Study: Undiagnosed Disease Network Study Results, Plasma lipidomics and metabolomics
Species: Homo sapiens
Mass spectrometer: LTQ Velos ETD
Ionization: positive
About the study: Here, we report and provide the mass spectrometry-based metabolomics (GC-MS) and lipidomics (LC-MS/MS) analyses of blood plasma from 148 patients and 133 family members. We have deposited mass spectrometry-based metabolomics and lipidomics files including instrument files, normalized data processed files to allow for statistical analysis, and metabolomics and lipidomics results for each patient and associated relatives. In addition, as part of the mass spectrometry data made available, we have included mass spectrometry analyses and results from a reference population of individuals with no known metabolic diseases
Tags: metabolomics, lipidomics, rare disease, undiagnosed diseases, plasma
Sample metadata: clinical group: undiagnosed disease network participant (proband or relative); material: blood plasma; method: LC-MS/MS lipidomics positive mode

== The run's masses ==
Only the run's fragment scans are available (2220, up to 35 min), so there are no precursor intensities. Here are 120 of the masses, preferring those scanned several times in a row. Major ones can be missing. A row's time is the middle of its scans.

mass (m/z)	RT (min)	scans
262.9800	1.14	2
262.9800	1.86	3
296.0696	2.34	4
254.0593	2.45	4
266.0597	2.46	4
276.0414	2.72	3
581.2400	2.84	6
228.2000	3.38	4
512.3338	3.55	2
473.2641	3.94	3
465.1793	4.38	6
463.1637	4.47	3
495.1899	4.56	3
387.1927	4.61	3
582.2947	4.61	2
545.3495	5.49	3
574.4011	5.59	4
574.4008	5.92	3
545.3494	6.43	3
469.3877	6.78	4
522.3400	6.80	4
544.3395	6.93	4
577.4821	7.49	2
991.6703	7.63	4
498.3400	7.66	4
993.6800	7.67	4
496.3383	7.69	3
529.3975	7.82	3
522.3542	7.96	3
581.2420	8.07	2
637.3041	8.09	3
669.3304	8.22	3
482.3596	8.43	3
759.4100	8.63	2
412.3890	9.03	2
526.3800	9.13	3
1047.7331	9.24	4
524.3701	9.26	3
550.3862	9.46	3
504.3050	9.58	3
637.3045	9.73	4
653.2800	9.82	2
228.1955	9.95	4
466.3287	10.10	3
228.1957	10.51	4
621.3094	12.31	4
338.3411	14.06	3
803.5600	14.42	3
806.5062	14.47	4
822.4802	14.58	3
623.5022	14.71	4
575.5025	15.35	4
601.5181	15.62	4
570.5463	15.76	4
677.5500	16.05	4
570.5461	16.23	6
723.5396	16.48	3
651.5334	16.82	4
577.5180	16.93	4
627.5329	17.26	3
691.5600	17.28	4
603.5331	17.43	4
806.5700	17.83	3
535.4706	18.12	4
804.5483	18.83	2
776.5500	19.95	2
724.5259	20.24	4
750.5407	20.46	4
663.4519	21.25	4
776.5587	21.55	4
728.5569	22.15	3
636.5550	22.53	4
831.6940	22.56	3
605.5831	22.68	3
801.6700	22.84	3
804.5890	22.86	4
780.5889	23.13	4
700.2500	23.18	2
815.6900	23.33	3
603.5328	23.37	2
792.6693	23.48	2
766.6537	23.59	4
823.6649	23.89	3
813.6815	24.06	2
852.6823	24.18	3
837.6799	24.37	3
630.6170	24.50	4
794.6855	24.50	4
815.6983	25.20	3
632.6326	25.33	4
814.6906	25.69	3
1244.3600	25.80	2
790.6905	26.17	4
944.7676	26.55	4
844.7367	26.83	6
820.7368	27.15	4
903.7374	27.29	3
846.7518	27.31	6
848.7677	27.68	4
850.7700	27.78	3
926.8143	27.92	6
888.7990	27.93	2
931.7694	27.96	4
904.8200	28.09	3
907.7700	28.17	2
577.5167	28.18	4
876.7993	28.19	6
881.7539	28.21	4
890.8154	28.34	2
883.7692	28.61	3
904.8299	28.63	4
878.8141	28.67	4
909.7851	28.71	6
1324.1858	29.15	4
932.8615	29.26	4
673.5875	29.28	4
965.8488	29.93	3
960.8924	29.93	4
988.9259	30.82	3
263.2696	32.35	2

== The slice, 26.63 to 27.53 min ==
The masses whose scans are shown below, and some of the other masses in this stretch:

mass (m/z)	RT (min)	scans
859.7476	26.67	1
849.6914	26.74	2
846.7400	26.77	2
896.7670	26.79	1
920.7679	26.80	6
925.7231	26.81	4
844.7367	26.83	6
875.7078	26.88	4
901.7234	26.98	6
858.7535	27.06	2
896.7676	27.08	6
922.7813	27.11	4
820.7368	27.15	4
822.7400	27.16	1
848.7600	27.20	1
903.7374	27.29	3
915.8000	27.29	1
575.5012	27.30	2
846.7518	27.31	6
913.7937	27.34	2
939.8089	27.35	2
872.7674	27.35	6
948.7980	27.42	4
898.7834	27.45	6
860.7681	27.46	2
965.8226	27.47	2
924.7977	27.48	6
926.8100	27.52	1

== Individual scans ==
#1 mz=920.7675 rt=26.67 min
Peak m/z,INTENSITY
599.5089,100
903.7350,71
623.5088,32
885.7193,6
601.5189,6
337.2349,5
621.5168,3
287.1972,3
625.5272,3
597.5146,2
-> Ion formula C59H102NO6+; adduct and structure open. Confidence 0.99. Class: Glycerolipids.
Assigned peaks: 601.5189 C39H69O4+; 623.5088 C37H69NO6+•

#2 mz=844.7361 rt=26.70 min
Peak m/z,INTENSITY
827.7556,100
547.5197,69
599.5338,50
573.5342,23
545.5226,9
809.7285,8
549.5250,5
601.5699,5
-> Ion formula probably C53H98NO6+. Much of the strong signal is not assigned to this ion.

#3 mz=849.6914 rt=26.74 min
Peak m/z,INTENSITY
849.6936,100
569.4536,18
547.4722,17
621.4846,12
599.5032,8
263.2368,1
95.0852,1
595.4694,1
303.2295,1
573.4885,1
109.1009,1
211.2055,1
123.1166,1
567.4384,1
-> Ion formula probably C53H94NaO6+.
Assigned peaks: 95.0852 C7H11+; 109.1009 C8H13+; 123.1166 C9H15+; 211.2055 C14H27O+; 263.2368 C18H31O+; 303.2295 C18H32NaO2+; 547.4722 C35H63O4+; 573.4885 C37H65O4+; 599.5032 C39H67O4+; 621.4846 C39H66NaO4+; 849.6936 C53H94NaO6+ (precursor)

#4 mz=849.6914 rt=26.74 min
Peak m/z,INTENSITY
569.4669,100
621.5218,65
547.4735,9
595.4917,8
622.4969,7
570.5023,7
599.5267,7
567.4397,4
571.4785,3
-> Ion formula C53H94NaO6+; adduct and structure open. This scan alone may not settle the call.

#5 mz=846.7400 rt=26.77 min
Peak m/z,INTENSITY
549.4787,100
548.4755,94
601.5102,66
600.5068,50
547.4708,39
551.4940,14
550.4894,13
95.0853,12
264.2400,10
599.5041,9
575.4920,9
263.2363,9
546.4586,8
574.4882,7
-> Ion formula probably C53H98NO6+. The selected precursor is its M+2 isotope peak.

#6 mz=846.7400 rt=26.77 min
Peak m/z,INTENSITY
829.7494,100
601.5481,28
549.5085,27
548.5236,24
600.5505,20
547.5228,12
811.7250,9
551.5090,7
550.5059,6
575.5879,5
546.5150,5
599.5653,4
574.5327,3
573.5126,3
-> Ion formula probably C53H98NO6+. The selected precursor is its M+2 isotope peak.

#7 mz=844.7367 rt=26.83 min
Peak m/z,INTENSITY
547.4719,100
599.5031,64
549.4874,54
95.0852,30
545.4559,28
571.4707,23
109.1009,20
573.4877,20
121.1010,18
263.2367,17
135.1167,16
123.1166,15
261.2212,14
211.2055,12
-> [M+NH4]+ of TG 50:4, C53H94O6 (rule-based lipid annotation).
Assigned peaks: 95.0852 C7H11+; 109.1009 C8H13+; 121.1010 C9H13+; 123.1166 C9H15+; 135.1167 C10H15+; 211.2055 C14H27O+; 261.2212 C18H29O+; 263.2367 C18H31O+; 545.4559 C35H61O4+; 547.4719 C35H63O4+; 549.4874 C35H65O4+; 571.4707 C37H63O4+; 573.4877 C37H65O4+; 599.5031 C39H67O4+

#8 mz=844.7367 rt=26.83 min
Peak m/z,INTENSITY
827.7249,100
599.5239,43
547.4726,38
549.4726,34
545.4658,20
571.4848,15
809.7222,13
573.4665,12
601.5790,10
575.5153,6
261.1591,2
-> Ion formula C53H98NO6+; adduct and structure open. Confidence 1.00. Class: Glycerolipids.
Assigned peaks: 547.4726 C35H63O4+; 549.4726 C34H63NO4+•; 599.5239 C36H71O6+; 809.7222 C53H95NO4+•

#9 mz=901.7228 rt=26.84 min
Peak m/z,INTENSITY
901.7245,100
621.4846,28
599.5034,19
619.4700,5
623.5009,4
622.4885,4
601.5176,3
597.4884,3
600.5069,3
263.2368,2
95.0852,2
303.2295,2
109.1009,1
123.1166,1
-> Ion formula probably C57H98NaO6+.
Assigned peaks: 95.0852 C7H11+; 109.1009 C8H13+; 263.2368 C18H31O+; 303.2295 C18H32NaO2+; 597.4884 C39H65O4+; 599.5034 C39H67O4+; 901.7245 C57H98NaO6+ (precursor)

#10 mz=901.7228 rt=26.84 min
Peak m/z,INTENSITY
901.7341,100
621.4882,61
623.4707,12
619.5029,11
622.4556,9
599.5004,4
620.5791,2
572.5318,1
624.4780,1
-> Ion formula probably C57H98NaO6+.
Assigned peaks: 619.5029 C40H68NaO3+; 621.4882 C41H65O4+; 622.4556 C38H63NaO5+•; 901.7341 C57H98NaO6+ (precursor)

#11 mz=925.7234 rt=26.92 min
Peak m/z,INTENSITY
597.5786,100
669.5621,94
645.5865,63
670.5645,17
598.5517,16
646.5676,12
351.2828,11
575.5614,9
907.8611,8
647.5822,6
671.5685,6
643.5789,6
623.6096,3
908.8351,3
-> Likely formula C59H98O6 ([M+Na]+, ion C59H98NaO6+). Confidence 0.91. Class: Glycerolipids. This scan alone may not settle the call.
Assigned peaks: 597.5786 C38H77O4+; 669.5621 C47H73O2+

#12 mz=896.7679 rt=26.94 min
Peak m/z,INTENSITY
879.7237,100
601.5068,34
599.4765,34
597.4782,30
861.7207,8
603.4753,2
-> Ion formula C57H102NO6+; adduct and structure open.

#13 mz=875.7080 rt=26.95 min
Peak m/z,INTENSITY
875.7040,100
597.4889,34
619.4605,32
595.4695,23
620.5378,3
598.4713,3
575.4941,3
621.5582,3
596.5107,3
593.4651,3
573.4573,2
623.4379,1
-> Ion formula probably C55H96NaO6+.
Assigned peaks: 597.4889 C39H65O4+; 875.7040 C55H96NaO6+ (precursor)

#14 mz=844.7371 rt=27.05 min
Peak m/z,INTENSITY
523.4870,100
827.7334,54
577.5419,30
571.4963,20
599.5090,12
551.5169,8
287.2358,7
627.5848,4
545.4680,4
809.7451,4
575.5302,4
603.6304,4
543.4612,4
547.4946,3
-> Ion formula C53H98NO6+; adduct and structure open. Confidence 0.96. Class: Glycerolipids. This scan alone may not settle the call.
Assigned peaks: 287.2358 C20H31O+; 523.4870 C37H63O+; 551.5169 C39H67O+; 571.4963 C37H65NO3+•; 827.7334 C53H97NO5+•

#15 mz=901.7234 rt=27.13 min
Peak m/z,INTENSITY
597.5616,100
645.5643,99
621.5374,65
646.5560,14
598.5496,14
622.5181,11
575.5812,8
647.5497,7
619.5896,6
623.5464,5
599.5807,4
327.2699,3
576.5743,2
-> Likely formula C57H98O6 ([M+Na]+, ion C57H98NaO6+). Confidence 0.91. Class: Glycerolipids. This scan alone may not settle the call.
Assigned peaks: 597.5616 C41H73O2+; 622.5181 C38H70O6+•

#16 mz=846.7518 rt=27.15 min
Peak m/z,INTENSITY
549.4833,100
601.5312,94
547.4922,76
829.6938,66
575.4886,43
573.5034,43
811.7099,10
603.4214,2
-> Ion formula probably C53H100NO6+.

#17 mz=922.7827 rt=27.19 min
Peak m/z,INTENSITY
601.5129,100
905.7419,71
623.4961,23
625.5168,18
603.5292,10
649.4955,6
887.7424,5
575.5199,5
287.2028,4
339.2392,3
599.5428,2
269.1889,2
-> Ion formula probably C59H104NO6+.

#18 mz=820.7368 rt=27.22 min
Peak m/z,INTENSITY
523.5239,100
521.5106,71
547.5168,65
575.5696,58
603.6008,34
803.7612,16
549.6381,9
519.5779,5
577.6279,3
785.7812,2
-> Ion formula C51H98NO6+; adduct and structure open. This scan alone may not settle the call. Much of the strong signal is not assigned to this ion.

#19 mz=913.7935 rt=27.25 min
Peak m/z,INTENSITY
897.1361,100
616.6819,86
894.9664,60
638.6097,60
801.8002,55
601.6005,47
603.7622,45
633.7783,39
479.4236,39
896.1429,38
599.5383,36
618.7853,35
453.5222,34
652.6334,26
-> Ion formula probably C57H105N2O6+. Another ion of the same compound would help confirm this.

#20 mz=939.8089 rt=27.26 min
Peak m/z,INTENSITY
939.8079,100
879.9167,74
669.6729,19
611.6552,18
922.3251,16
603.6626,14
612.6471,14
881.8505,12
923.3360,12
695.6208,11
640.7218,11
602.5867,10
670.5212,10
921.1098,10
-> Ion formula probably C59H107N2O6+. Another ion of the same compound would help confirm this.

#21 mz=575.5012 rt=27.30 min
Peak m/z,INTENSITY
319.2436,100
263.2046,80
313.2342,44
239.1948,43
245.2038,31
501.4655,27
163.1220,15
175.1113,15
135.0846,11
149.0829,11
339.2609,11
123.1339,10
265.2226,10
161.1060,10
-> Ion formula probably C37H67O4+. This scan alone may not settle the call. Much of the strong signal is not assigned to this ion.

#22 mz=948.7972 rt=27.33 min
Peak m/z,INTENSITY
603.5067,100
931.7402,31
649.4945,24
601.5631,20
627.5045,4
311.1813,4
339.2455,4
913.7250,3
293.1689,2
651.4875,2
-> Ion formula C61H106NO6+; adduct and structure open. This scan alone may not settle the call.

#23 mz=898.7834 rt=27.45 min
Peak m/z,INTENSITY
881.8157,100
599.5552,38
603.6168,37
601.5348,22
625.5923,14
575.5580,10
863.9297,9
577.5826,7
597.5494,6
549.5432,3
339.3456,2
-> Ion formula probably C57H104NO6+.

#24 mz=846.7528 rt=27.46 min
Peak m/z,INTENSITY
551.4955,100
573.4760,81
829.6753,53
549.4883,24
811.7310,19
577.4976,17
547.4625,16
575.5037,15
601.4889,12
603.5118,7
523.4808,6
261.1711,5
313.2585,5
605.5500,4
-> Ion formula C53H100NO6+; adduct and structure open. This scan alone may not settle the call.

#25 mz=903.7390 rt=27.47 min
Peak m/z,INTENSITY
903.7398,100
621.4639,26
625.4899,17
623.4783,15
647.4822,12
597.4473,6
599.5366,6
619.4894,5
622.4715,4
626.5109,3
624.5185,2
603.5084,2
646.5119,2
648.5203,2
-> Ion formula probably C57H100NaO6+. This scan alone may not settle the call.

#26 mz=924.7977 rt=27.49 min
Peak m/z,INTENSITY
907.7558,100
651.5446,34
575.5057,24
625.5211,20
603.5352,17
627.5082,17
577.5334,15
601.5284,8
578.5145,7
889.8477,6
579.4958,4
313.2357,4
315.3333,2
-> Ion formula C59H106NO6+; adduct and structure open. This scan alone may not settle the call.

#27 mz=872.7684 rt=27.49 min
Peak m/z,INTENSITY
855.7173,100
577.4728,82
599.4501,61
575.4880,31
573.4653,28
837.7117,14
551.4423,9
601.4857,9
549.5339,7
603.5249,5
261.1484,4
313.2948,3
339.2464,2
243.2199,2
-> Ion formula probably C55H102NO6+. Much of the strong signal is not assigned to this ion.

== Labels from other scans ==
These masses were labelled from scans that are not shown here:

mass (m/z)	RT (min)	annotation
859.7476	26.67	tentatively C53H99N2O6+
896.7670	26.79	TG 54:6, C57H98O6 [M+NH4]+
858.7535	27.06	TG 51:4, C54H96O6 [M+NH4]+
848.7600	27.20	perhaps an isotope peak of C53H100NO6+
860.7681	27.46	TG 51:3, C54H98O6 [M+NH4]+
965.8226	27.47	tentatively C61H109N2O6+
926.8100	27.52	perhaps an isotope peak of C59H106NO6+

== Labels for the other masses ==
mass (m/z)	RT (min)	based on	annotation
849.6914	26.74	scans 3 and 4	tentatively C53H94NaO6+
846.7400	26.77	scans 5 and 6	perhaps an isotope peak of C53H98NO6+
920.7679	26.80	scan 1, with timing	probably [M+NH4]+ of the molecule that gives 925.7231 (C59H98O6)
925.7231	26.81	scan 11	probably C59H98O6 [M+Na]+
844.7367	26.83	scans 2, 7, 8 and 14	TG 50:4, C53H94O6 [M+NH4]+
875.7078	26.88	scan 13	tentatively C55H96NaO6+
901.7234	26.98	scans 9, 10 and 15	probably C57H98O6 [M+Na]+
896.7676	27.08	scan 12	probably C57H102NO6+
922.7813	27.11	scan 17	tentatively C59H104NO6+
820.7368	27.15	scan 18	probably C51H98NO6+ (the spectrum may be mixed)
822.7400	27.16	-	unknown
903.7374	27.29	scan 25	tentatively C57H100NaO6+
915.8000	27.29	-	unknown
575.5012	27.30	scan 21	tentatively C37H67O4+ (the spectrum may be mixed)
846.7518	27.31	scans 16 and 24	tentatively C53H100NO6+
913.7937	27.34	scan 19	tentatively C57H105N2O6+
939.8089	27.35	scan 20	tentatively C59H107N2O6+
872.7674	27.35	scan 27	tentatively C55H102NO6+ (the spectrum may be mixed)
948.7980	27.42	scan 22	probably C61H106NO6+
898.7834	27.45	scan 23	tentatively C57H104NO6+
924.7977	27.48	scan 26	probably C59H106NO6+

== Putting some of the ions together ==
- At 26.81 min, 2 masses probably come from one molecule, C59H98O6: 925.7231 [M+Na]+ and 920.7679 [M+NH4]+.